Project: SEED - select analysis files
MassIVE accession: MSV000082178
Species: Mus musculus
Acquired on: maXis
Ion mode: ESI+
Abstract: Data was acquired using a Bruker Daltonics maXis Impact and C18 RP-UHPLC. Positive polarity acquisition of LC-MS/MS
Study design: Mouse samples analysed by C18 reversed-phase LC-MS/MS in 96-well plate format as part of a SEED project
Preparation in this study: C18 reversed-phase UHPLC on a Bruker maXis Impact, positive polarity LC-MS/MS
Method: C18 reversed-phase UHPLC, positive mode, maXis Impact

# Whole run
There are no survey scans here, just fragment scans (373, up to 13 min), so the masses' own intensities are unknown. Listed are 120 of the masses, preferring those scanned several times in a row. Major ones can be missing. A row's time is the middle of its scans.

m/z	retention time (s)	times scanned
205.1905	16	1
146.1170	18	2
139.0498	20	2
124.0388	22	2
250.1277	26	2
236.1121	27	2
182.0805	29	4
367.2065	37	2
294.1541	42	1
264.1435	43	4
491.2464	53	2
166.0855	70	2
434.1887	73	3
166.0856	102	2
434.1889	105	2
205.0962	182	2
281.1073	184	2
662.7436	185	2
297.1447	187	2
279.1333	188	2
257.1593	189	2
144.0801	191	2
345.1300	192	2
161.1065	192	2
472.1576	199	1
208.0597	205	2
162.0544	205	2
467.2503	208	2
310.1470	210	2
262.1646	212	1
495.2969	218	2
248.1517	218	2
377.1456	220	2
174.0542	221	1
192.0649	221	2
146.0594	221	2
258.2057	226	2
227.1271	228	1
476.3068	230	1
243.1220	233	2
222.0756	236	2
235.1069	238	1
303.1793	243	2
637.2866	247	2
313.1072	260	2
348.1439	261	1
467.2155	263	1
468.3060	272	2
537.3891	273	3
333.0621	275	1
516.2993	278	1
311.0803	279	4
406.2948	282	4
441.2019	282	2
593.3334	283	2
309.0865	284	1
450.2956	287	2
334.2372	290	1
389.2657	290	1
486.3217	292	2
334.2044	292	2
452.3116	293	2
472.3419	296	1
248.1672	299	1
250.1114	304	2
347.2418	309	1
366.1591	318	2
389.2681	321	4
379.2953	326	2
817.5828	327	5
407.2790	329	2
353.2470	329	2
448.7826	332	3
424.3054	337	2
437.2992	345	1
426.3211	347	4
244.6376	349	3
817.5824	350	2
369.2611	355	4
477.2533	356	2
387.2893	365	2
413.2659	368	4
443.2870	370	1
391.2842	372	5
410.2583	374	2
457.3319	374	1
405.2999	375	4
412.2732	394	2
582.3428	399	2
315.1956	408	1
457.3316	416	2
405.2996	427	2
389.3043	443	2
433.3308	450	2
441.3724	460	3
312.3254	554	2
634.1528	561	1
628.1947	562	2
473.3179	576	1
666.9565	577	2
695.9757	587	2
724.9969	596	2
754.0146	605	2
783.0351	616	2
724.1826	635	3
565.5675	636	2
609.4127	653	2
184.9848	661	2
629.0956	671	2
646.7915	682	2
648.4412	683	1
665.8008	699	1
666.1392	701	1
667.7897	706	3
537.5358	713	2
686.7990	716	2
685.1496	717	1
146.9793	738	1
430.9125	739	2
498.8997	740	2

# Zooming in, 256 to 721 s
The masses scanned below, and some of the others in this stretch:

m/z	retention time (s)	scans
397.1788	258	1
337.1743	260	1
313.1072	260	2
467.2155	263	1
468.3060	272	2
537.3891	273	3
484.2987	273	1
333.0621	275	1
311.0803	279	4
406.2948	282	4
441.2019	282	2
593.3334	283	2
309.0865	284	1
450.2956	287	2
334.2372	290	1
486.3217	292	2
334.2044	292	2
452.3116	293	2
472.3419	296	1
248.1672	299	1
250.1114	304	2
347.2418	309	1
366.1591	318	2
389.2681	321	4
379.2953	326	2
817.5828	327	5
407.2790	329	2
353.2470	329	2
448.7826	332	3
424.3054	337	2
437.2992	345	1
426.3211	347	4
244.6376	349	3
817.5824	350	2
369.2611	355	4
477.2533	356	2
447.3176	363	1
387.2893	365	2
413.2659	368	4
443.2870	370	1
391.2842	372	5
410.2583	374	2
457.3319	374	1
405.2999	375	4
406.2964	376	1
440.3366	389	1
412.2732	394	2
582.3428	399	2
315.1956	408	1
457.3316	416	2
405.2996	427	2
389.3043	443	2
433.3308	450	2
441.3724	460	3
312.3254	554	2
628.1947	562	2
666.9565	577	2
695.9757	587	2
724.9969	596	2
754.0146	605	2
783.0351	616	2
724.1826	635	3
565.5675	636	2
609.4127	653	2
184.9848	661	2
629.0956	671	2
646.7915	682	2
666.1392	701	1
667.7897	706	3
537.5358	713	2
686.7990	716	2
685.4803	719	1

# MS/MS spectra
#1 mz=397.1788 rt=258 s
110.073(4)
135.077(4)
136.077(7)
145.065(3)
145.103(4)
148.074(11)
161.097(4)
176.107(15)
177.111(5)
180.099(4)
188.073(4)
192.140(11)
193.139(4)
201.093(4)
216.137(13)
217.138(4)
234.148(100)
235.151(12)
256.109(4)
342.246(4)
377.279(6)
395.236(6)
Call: Tentative composition C19H29N2O5S+. Estimated probability 0.81.
Peaks: m/z 148.074 C9H10NO+; m/z 176.107 C11H14NO+; m/z 192.140 C9H22NOS+; m/z 216.137 C14H18NO+; m/z 234.148 C14H20NO2+

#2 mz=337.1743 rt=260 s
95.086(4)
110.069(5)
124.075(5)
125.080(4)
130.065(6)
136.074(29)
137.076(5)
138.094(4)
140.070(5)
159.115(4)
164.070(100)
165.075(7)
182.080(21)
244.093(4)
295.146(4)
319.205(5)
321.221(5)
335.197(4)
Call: Tentative composition C17H25N2O5+. Estimated probability 0.54.
Peaks: m/z 95.086 C7H11+; m/z 124.075 C7H10NO+; m/z 130.065 C9H8N+; m/z 136.074 C8H10NO+; m/z 140.070 C7H10NO2+; m/z 164.070 C9H10NO2+; m/z 182.080 C9H12NO3+

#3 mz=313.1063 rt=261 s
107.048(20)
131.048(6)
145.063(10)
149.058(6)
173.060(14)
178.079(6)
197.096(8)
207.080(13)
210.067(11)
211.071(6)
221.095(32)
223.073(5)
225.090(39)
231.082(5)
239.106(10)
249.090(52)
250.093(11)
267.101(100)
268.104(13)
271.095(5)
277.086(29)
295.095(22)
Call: C18H17O5+; most likely C18H16O5 as [M+H]+. No structure assigned. Estimated probability 0.89.
Peaks: m/z 107.048 C7H7O+; m/z 131.048 C9H7O+; m/z 149.058 C9H9O2+; m/z 173.060 C11H9O2+; m/z 197.096 C14H13O+; m/z 207.080 C15H11O+; m/z 221.095 C16H13O+ loss of C2H4O4; m/z 223.073 C15H11O2+ loss of C3H6O3; m/z 225.090 C15H13O2+ loss of C3H4O3; m/z 239.106 C16H15O2+ loss of C2H2O3; m/z 249.090 C17H13O2+ loss of CH2O2 + H2O; m/z 267.101 C17H15O3+ loss of CH2O2; m/z 271.095 C16H15O4+ loss of C2H2O; m/z 277.086 C18H13O3+ loss of 2 H2O; m/z 295.095 C18H15O4+ loss of H2O

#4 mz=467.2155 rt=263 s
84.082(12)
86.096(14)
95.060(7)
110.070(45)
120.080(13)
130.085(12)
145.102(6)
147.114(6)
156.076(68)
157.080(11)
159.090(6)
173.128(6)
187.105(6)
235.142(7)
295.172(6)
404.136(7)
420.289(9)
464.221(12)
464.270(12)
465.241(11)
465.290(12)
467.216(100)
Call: C24H32N2NaO6+; most likely C24H32N2O6 as [M+Na]+. No structure assigned. Another ion of the same compound would help confirm this. Estimated probability 0.71.
Peaks: m/z 84.082 C5H10N+; m/z 86.096 C5H12N+; m/z 95.060 C5H7N2+; m/z 120.080 C8H10N+; m/z 130.085 C6H12NO2+; m/z 145.102 C11H13+; m/z 159.090 C8H12N2Na+; m/z 187.105 C6H16N2NaO3+; m/z 467.216 C24H32N2NaO6+ (precursor)

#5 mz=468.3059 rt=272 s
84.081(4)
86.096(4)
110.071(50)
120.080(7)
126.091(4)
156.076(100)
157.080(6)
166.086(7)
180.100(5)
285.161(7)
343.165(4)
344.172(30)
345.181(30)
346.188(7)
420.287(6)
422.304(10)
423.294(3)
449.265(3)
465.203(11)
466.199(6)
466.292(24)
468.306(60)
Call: Tentative composition C24H42N3O6+. Another ion of the same compound would help confirm this. Estimated probability 0.72.
Peaks: m/z 86.096 C5H12N+; m/z 110.071 C5H8N3+; m/z 120.080 C8H10N+; m/z 126.091 C7H12NO+; m/z 156.076 C6H10N3O2+; m/z 166.086 C9H12NO2+; m/z 180.100 C10H14NO2+; m/z 420.287 C23H38N3O4+ loss of CH4O2; m/z 468.306 C24H42N3O6+ (precursor)

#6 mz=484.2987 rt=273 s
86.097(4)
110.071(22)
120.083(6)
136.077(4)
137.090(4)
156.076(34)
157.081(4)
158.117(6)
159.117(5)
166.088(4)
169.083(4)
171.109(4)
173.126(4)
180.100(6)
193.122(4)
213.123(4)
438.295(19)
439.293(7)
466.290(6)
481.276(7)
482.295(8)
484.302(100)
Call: Losses from the precursor: H2O to 466.290, CH2O2 to 438.295. Low-mass fragments fit 159.117 C12H15+, 86.097 C5H12N+.

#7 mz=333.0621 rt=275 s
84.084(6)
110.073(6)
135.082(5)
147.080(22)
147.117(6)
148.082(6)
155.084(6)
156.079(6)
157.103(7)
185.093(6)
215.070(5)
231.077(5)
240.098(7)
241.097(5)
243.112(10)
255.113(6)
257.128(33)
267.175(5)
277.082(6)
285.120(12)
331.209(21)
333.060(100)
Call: The ion is C12H14N4NaO4S+. Another ion of the same compound would help confirm this.

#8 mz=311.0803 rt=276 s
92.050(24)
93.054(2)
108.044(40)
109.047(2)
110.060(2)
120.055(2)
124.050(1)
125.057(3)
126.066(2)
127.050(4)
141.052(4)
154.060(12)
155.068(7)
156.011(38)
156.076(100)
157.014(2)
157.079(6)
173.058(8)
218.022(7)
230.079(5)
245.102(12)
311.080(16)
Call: [M+H]+ of C12H14N4O4S, probably Sulfadimethoxine, COc1cc(NS(=O)(=O)c2ccc(N)cc2)nc(OC)n1. Estimated probability 0.79.
Peaks: m/z 92.050 C6H6N+ from *c1ccc(N)cc1; m/z 108.044 C6H6NO+; m/z 154.060 C6H8N3O2+ from *Nc1cc(OC)nc(OC)n1; m/z 156.011 C6H6NO2S+ from *S(=O)(=O)c1ccc(N)cc1; m/z 156.076 C6H10N3O2+ from *Nc1cc(OC)nc(OC)n1; m/z 218.022 C6H8N3O4S+ from *S(=O)(=O)Nc1cc(OC)nc(OC)n1; m/z 245.102 C12H13N4O2+ loss of H2O2S; m/z 311.080 C12H15N4O4S+ (precursor)
Candidates for C12H14N4O4S [M+H]+, with the chance of each: 0.79 Sulfadimethoxine, COc1cc(NS(=O)(=O)c2ccc(N)cc2)nc(OC)n1; 0.09 sulphamoprine, COc1cc(OC)nc(NS(=O)(=O)c2ccc(N)cc2)n1; 0.05 Sulfadoxine, COc1ncnc(NS(=O)(=O)c2ccc(N)cc2)c1OC; 0.07 none of these

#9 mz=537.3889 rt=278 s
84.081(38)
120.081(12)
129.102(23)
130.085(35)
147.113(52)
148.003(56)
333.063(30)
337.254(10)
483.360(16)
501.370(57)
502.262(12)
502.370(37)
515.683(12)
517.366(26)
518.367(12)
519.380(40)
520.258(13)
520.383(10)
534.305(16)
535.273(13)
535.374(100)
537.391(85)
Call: C30H53N2O6+; most likely C30H52N2O6 as [M+H]+. No structure assigned. Estimated probability 0.90. Likely class: Steroids and steroid derivatives.
Peaks: m/z 84.081 C5H10N+; m/z 120.081 C8H10N+; m/z 129.102 C6H13N2O+; m/z 130.085 C6H12NO2+; m/z 147.113 C6H15N2O2+; m/z 483.360 C30H47N2O3+ loss of 3 H2O; m/z 501.370 C30H49N2O4+ loss of 2 H2O; m/z 519.380 C30H51N2O5+ loss of H2O; m/z 537.391 C30H53N2O6+ (precursor)

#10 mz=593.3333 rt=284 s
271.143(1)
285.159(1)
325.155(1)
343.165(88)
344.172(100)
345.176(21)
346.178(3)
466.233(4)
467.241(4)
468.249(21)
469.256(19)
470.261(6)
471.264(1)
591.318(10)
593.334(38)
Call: C33H45N4O6+; most likely C33H44N4O6 as [M+H]+. No structure assigned. Estimated probability 0.88. Likely class: Tetrapyrroles and derivatives.
Peaks: m/z 343.165 C19H23N2O4+; m/z 469.256 C28H37O6+; m/z 593.334 C33H45N4O6+ (precursor)
Candidates for C33H44N4O6 [M+H]+, with the chance of each: 0.12 CCC1=C(C)C(=O)NC1CC1=NC(=Cc2[nH]c(CC3NC(=O)C(CC)C3C)c(C)c2CCC(=O)O)C(CCC(=O)O)=C1C (in silico); 0.04 CCC=C(C)C(Cc1[nH]c(C=C2N=C(CC3NC(=O)C(C)=C3CC)C(C)=C2CCC(=O)O)c(CCC(=O)O)c1C)NC=O; 0.84 none of these

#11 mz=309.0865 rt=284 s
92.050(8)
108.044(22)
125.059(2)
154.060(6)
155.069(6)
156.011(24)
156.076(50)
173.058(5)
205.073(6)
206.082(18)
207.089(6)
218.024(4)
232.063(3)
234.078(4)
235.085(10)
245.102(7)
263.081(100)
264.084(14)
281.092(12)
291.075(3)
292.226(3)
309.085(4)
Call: [M+H]+ of C17H12N2O4, probably Flazin, O=C(O)c1cc2c([nH]c3ccccc32)c(-c2ccc(CO)o2)n1. Estimated probability 0.76.
Peaks: m/z 92.050 C6H6N+; m/z 108.044 C6H6NO+; m/z 173.058 C11H9O2+; m/z 235.085 C15H11N2O+ loss of C2H2O3; m/z 263.081 C16H11N2O2+ loss of CH2O2; m/z 281.092 C16H13N2O3+ loss of CO; m/z 309.085 C17H13N2O4+ (precursor)
Candidates for C17H12N2O4 [M+H]+, with the chance of each: 0.76 Flazin, O=C(O)c1cc2c([nH]c3ccccc32)c(-c2ccc(CO)o2)n1; 0.24 none of these

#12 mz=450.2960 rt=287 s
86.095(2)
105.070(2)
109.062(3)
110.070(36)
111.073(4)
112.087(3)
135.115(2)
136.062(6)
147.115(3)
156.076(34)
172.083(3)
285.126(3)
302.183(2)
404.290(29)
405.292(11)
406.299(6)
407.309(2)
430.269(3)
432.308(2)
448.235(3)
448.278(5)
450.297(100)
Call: C24H40N3O5+; most likely C24H39N3O5 as [M+H]+. No structure assigned. Estimated probability 0.77. Likely class: Carboxylic acids and derivatives.
Peaks: m/z 86.095 C5H12N+; m/z 105.070 C8H9+; m/z 110.070 C5H8N3+; m/z 112.087 C5H10N3+; m/z 135.115 C10H15+; m/z 147.115 C11H15+; m/z 156.076 C6H10N3O2+; m/z 404.290 C23H38N3O3+ loss of CH2O2; m/z 450.297 C24H40N3O5+ (precursor)

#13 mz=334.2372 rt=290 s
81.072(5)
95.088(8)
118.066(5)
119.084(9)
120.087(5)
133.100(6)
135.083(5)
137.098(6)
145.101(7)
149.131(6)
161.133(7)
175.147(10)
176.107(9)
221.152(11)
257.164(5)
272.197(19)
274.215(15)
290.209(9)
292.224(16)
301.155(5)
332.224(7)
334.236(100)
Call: C20H32NO3+; most likely C20H31NO3 as [M+H]+. No structure assigned. Estimated probability 0.82.
Peaks: m/z 118.066 C8H8N+; m/z 133.100 C10H13+; m/z 145.101 C11H13+; m/z 149.131 C11H17+; m/z 161.133 C12H17+; m/z 175.147 C13H19+; m/z 176.107 C11H14NO+; m/z 221.152 C14H21O2+; m/z 274.215 C18H28NO+ loss of C2H4O2; m/z 290.209 C18H28NO2+ loss of C2H4O; m/z 292.224 C18H30NO2+ loss of C2H2O; m/z 334.236 C20H32NO3+ (precursor)
Candidates for C20H31NO3 [M+H]+, with the chance of each: 0.07 CC(=O)OC1CCC2C3CCC4CNC(=O)CC4(C)C3CCC12C; 0.05 CC(=O)OC1CCC2C3CCC4NC(=O)CCC4(C)C3CCC12C; 0.04 CC(=O)OC1CCC2C3CCC4CC(=NO)CC4(C)C3CCC12C; 0.84 none of these

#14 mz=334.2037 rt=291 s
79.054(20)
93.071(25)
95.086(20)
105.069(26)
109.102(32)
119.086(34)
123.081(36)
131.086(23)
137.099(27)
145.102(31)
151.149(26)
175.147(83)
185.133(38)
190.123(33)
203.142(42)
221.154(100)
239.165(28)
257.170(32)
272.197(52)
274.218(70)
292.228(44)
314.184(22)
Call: Ranked ion formulas (unconfirmed): C16H32NO4S+ 0.62. If right, neutral C16H31NO4S, [M+H]+. Under C16H32NO4S+: fragments: 239.165 C14H23O3+, 221.154 C14H21O2+, 203.142 C14H19O+, 185.133 C14H17+, 175.147 C13H19+, 145.102 C11H13+, 131.086 C10H11+, 123.081 C8H11O+, 119.086 C9H11+, 109.102 C8H13+, 105.069 C8H9+, 95.086 C7H11+, 93.071 C7H9+, 79.054 C6H7+.

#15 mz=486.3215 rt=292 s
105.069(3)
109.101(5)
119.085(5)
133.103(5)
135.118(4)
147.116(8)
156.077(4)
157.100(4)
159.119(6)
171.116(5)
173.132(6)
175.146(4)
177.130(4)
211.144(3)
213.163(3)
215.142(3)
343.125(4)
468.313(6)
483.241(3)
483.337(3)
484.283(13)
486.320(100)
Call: Losses from the precursor: H2O to 468.313. Low-mass fragments fit 173.132 C13H17+, 157.100 C12H13+, 147.116 C11H15+, 119.085 C9H11+, 109.101 C8H13+.

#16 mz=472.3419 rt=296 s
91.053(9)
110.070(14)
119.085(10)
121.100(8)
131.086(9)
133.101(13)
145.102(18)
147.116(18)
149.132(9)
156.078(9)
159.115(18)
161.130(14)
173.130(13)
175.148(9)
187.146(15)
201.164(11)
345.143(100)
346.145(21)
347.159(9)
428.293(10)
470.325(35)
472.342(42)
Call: Low-mass fragments fit 149.132 C11H17+, 147.116 C11H15+, 145.102 C11H13+, 133.101 C10H13+, 131.086 C10H11+, 119.085 C9H11+.

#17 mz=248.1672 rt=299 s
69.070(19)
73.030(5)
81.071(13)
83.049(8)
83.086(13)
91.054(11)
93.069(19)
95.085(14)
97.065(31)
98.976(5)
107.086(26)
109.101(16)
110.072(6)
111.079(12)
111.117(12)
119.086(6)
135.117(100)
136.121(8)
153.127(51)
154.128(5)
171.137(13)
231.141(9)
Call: Ranked ion formulas (unconfirmed): C12H26NO2S+ 0.88. If right, neutral C12H25NO2S, [M+H]+. Under C12H26NO2S+: assigned product ions: 231.141 C12H23O2S+, 171.137 C10H19O2+, 153.127 C10H17O+, 135.117 C10H15+, 119.086 C9H11+, 111.117 C8H15+, 111.079 C7H11O+, 109.101 C8H13+, 107.086 C8H11+, 97.065 C6H9O+, 95.085 C7H11+, 93.069 C7H9+, 91.054 C7H7+, 83.086 C6H11+, 83.049 C5H7O+, 69.070 C5H9+.

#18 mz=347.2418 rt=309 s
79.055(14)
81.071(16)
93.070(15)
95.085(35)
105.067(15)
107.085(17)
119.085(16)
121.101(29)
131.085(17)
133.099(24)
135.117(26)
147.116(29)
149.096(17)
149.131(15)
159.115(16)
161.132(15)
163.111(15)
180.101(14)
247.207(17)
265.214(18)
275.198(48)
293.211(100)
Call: C18H35O6+; most likely C18H34O6 as [M+H]+. No structure assigned. Estimated probability 0.97. Likely class: Fatty Acyls.
Peaks: m/z 79.055 C6H7+; m/z 93.070 C7H9+; m/z 95.085 C7H11+; m/z 107.085 C8H11+; m/z 119.085 C9H11+; m/z 121.101 C9H13+; m/z 131.085 C10H11+; m/z 133.099 C10H13+; m/z 135.117 C10H15+; m/z 147.116 C11H15+; m/z 149.096 C10H13O+; m/z 149.131 C11H17+; m/z 161.132 C12H17+; m/z 163.111 C11H15O+; m/z 265.214 C17H29O2+; m/z 275.198 C18H27O2+; m/z 293.211 C18H29O3+ loss of 3 H2O

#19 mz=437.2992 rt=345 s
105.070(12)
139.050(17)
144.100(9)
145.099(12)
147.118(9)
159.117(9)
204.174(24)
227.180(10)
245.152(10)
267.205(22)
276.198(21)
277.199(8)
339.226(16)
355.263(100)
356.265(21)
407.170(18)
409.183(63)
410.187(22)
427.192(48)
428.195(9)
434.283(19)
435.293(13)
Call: Low-mass fragments fit 159.117 C12H15+, 105.070 C8H9+.

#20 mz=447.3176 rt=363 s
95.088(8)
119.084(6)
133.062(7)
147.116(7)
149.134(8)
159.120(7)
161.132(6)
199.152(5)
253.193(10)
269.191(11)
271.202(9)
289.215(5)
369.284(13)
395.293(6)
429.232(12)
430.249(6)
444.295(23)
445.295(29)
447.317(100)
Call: Low-mass fragments fit 161.132 C12H17+, 147.116 C11H15+.

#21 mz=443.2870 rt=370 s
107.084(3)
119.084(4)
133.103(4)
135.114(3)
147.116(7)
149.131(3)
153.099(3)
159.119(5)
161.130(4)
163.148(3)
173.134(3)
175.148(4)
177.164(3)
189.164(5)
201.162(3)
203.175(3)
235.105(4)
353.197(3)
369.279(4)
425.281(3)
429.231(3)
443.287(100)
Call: Low-mass fragments fit 163.148 C12H19+.

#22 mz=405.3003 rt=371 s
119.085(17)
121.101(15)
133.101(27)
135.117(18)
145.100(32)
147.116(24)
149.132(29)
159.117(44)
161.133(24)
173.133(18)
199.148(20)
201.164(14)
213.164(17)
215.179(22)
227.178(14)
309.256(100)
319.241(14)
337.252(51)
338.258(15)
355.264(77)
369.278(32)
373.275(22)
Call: C25H40O4, seen as [M+H]+. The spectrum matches methyl (3alpha)-3-hydroxy-12-oxocholan-24-oate, CC12CCC(O)CC1CCC1C2CC(=O)C2(C)C(C(C)CCC(=O)OC)CCC12 (MSI level 2). Isomers are not excluded.
Peaks: m/z 119.085 C9H11+; m/z 121.101 C9H13+; m/z 133.101 C10H13+; m/z 135.117 C10H15+; m/z 145.100 C11H13+; m/z 147.116 C11H15+; m/z 149.132 C11H17+; m/z 159.117 C12H15+; m/z 161.133 C12H17+; m/z 173.133 C13H17+; m/z 199.148 C15H19+; m/z 201.164 C15H21+; m/z 213.164 C16H21+; m/z 215.179 C16H23+; m/z 227.178 C17H23+; m/z 309.256 C23H33+; m/z 319.241 C24H31+; m/z 337.252 C24H33O+; m/z 355.264 C24H35O2+; m/z 369.278 C25H37O2+ loss of 2 H2O; m/z 373.275 C24H37O3+ loss of CH4O

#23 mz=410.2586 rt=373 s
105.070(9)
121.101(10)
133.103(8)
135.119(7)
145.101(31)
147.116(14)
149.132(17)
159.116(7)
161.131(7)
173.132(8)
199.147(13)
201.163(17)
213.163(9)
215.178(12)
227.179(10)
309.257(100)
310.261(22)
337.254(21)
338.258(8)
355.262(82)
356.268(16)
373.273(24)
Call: Low-mass fragments fit 173.132 C13H17+, 149.132 C11H17+, 147.116 C11H15+, 145.101 C11H13+, 121.101 C9H13+, 105.070 C8H9+.

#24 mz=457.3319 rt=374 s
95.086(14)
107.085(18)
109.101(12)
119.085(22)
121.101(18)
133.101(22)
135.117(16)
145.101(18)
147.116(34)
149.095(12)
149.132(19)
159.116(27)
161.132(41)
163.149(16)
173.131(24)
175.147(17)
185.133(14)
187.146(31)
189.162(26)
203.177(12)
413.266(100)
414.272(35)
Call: Tentative composition C29H45O4+. A better scan would help confirm this. Estimated probability 0.73.
Peaks: m/z 95.086 C7H11+; m/z 107.085 C8H11+; m/z 109.101 C8H13+; m/z 119.085 C9H11+; m/z 121.101 C9H13+; m/z 133.101 C10H13+; m/z 135.117 C10H15+; m/z 145.101 C11H13+; m/z 147.116 C11H15+; m/z 149.095 C10H13O+; m/z 149.132 C11H17+; m/z 159.116 C12H15+; m/z 161.132 C12H17+; m/z 163.149 C12H19+; m/z 173.131 C13H17+; m/z 175.147 C13H19+; m/z 185.133 C14H17+; m/z 187.146 C14H19+; m/z 189.162 C14H21+; m/z 413.266 C26H37O4+ loss of C3H8

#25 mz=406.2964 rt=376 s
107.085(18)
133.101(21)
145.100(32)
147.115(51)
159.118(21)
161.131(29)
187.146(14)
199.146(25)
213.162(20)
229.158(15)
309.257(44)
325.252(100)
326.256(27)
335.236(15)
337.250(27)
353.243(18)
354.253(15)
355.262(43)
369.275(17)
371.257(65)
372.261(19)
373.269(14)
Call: C24H40NO4+; most likely C24H36O4 as [M+NH4]+. No structure assigned. Estimated probability 0.86.
Peaks: m/z 107.085 C8H11+; m/z 133.101 C10H13+; m/z 145.100 C11H13+; m/z 147.115 C11H15+; m/z 161.131 C12H17+; m/z 187.146 C14H19+; m/z 199.146 C15H19+; m/z 213.162 C16H21+; m/z 229.158 C16H21O+; m/z 309.257 C23H33+; m/z 325.252 C23H33O+; m/z 335.236 C24H31O+; m/z 371.257 C24H35O3+ loss of H2O + NH3
Candidates, with the chance of each: 0.49 3,12-Diketocholanic acid, CC(CCC(=O)O)C1CCC2C3CCC4CC(=O)CCC4(C)C3CC(=O)C12C as [M+NH4]+; 0.04 CC(CCC(N)=O)C1CCC2C3C(O)CC4CC(O)CCC4(C)C3CC(=O)C12C as [M+H]+; 0.03 7,12-Dioxo-5beta-cholan-24-oic acid, CC(CCC(=O)O)C1CCC2C3C(=O)CC4CCCCC4(C)C3CC(=O)C12C as [M+NH4]+; 0.44 none of these

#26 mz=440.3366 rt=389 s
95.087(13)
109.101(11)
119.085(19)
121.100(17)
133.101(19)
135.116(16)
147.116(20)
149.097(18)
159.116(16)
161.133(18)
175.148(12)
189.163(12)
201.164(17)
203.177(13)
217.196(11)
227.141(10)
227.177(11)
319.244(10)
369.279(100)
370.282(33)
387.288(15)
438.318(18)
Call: Likely Cholic Acid, Methyl Ester, COC(=O)CCC(C)C1CCC2C3C(O)CC4CC(O)CCC4(C)C3CC(O)C12C or a close isomer (C25H42O5, [M+NH4]+). Estimated probability 0.78.
Peaks: m/z 109.101 C8H13+; m/z 119.085 C9H11+; m/z 121.100 C9H13+; m/z 133.101 C10H13+; m/z 135.116 C10H15+; m/z 147.116 C11H15+; m/z 149.097 C10H13O+; m/z 159.116 C12H15+; m/z 161.133 C12H17+; m/z 175.148 C13H19+; m/z 189.163 C14H21+; m/z 201.164 C15H21+; m/z 217.196 C16H25+; m/z 227.141 C16H19O+; m/z 227.177 C17H23+; m/z 369.279 C25H37O2+; m/z 387.288 C25H39O3+ loss of 2 H2O + NH3

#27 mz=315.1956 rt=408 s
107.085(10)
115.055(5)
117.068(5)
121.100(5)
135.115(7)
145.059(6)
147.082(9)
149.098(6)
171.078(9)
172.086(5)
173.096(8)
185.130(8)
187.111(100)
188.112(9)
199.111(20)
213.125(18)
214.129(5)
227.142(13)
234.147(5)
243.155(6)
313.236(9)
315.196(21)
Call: Tentative composition C20H27O3+. A better scan would help confirm this. Estimated probability 0.69.
Peaks: m/z 107.085 C8H11+; m/z 115.055 C9H7+; m/z 121.100 C9H13+; m/z 173.096 C12H13O+; m/z 187.111 C13H15O+; m/z 199.111 C14H15O+; m/z 227.142 C16H19O+ loss of C4H8O2; m/z 315.196 C20H27O3+ (precursor)
Candidates for C20H26O3 [M+H]+, with the chance of each: 0.15 CC(C)c1ccc2c(c1)C(=O)CC1C(C)(C(=O)O)CCCC21C; 0.85 none of these

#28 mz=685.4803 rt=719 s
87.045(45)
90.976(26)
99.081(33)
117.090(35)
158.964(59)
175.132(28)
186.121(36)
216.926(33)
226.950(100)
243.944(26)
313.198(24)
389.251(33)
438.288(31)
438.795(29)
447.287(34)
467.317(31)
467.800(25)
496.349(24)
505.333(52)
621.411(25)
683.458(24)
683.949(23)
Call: Low-mass fragments fit 99.081 C6H11O+, 87.045 C4H7O2+.

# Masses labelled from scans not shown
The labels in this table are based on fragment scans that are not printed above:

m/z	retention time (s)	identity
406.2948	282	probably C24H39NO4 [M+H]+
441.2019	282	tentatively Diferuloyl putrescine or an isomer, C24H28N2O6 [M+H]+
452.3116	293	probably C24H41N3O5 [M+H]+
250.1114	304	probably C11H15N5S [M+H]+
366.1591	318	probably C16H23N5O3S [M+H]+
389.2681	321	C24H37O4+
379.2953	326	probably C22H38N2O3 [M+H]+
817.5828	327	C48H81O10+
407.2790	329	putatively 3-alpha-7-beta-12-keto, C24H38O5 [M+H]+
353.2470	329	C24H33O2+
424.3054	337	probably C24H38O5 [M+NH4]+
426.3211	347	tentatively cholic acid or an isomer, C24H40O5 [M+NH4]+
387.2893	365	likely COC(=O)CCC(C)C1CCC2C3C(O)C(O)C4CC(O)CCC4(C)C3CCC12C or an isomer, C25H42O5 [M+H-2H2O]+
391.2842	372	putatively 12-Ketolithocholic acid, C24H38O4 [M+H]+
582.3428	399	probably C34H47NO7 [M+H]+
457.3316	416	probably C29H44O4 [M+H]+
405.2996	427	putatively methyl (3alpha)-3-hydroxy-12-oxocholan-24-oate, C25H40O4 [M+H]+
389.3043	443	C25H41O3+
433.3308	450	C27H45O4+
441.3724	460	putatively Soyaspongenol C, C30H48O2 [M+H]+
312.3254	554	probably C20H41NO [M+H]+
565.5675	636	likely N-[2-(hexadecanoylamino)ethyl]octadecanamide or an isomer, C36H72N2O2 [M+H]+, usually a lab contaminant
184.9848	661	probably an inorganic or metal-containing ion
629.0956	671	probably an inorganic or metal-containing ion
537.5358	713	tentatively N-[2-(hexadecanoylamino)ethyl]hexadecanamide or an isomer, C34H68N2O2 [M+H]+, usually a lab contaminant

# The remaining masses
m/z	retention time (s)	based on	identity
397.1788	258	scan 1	tentatively C19H29N2O5S+
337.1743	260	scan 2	tentatively C17H25N2O5+
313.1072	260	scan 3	probably C18H16O5 [M+H]+
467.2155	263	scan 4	probably C24H32N2O6 [M+Na]+
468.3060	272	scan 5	tentatively C24H42N3O6+
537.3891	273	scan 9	probably C30H52N2O6 [M+H]+
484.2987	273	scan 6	unknown
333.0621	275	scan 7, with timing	probably [M+Na]+ of the molecule that gives 311.0803 (likely Sulfadimethoxine), often an added standard
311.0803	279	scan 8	likely Sulfadimethoxine, C12H14N4O4S [M+H]+, often an added standard
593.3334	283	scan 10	probably C33H44N4O6 [M+H]+
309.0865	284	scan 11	likely Flazin, C17H12N2O4 [M+H]+
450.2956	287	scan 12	probably C24H39N3O5 [M+H]+
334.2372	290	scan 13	probably C20H31NO3 [M+H]+
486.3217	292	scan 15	unknown
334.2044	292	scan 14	unknown
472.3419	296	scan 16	unknown
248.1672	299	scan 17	unknown
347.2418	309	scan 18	probably C18H34O6 [M+H]+
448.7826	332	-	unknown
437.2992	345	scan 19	unknown
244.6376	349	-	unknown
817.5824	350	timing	probably [2M+H]+ of the molecule that gives 426.3211 (tentatively cholic acid or an isomer)
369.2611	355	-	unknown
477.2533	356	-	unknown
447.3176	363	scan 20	unknown
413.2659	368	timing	probably [M+Na]+ of the molecule that gives 391.2842 (putatively 12-Ketolithocholic acid)
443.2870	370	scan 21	unknown
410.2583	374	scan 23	unknown
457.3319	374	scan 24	tentatively C29H45O4+
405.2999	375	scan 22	putatively methyl (3alpha)-3-hydroxy-12-oxocholan-24-oate, C25H40O4 [M+H]+
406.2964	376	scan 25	probably C24H36O4 [M+NH4]+
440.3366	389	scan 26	likely Cholic Acid, Methyl Ester or an isomer, C25H42O5 [M+NH4]+
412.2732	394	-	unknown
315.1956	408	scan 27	tentatively C20H27O3+
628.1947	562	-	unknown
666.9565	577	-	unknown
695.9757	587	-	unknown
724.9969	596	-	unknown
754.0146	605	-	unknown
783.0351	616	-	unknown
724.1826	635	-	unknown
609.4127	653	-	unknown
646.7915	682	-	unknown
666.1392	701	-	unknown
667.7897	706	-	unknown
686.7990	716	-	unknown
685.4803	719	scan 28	unknown

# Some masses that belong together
- At 279 s, 2 masses probably come from one molecule, likely Sulfadimethoxine (C12H14N4O4S), often an added standard: 311.0803 [M+H]+ and 333.0621 [M+Na]+.
- At 347 s, 2 masses probably come from one molecule, tentatively cholic acid or an isomer (C24H40O5): 426.3211 [M+NH4]+ and 817.5824 [2M+H]+.
- At 372 s, 2 masses probably come from one molecule, putatively 12-Ketolithocholic acid (C24H38O4): 391.2842 [M+H]+ and 413.2659 [M+Na]+.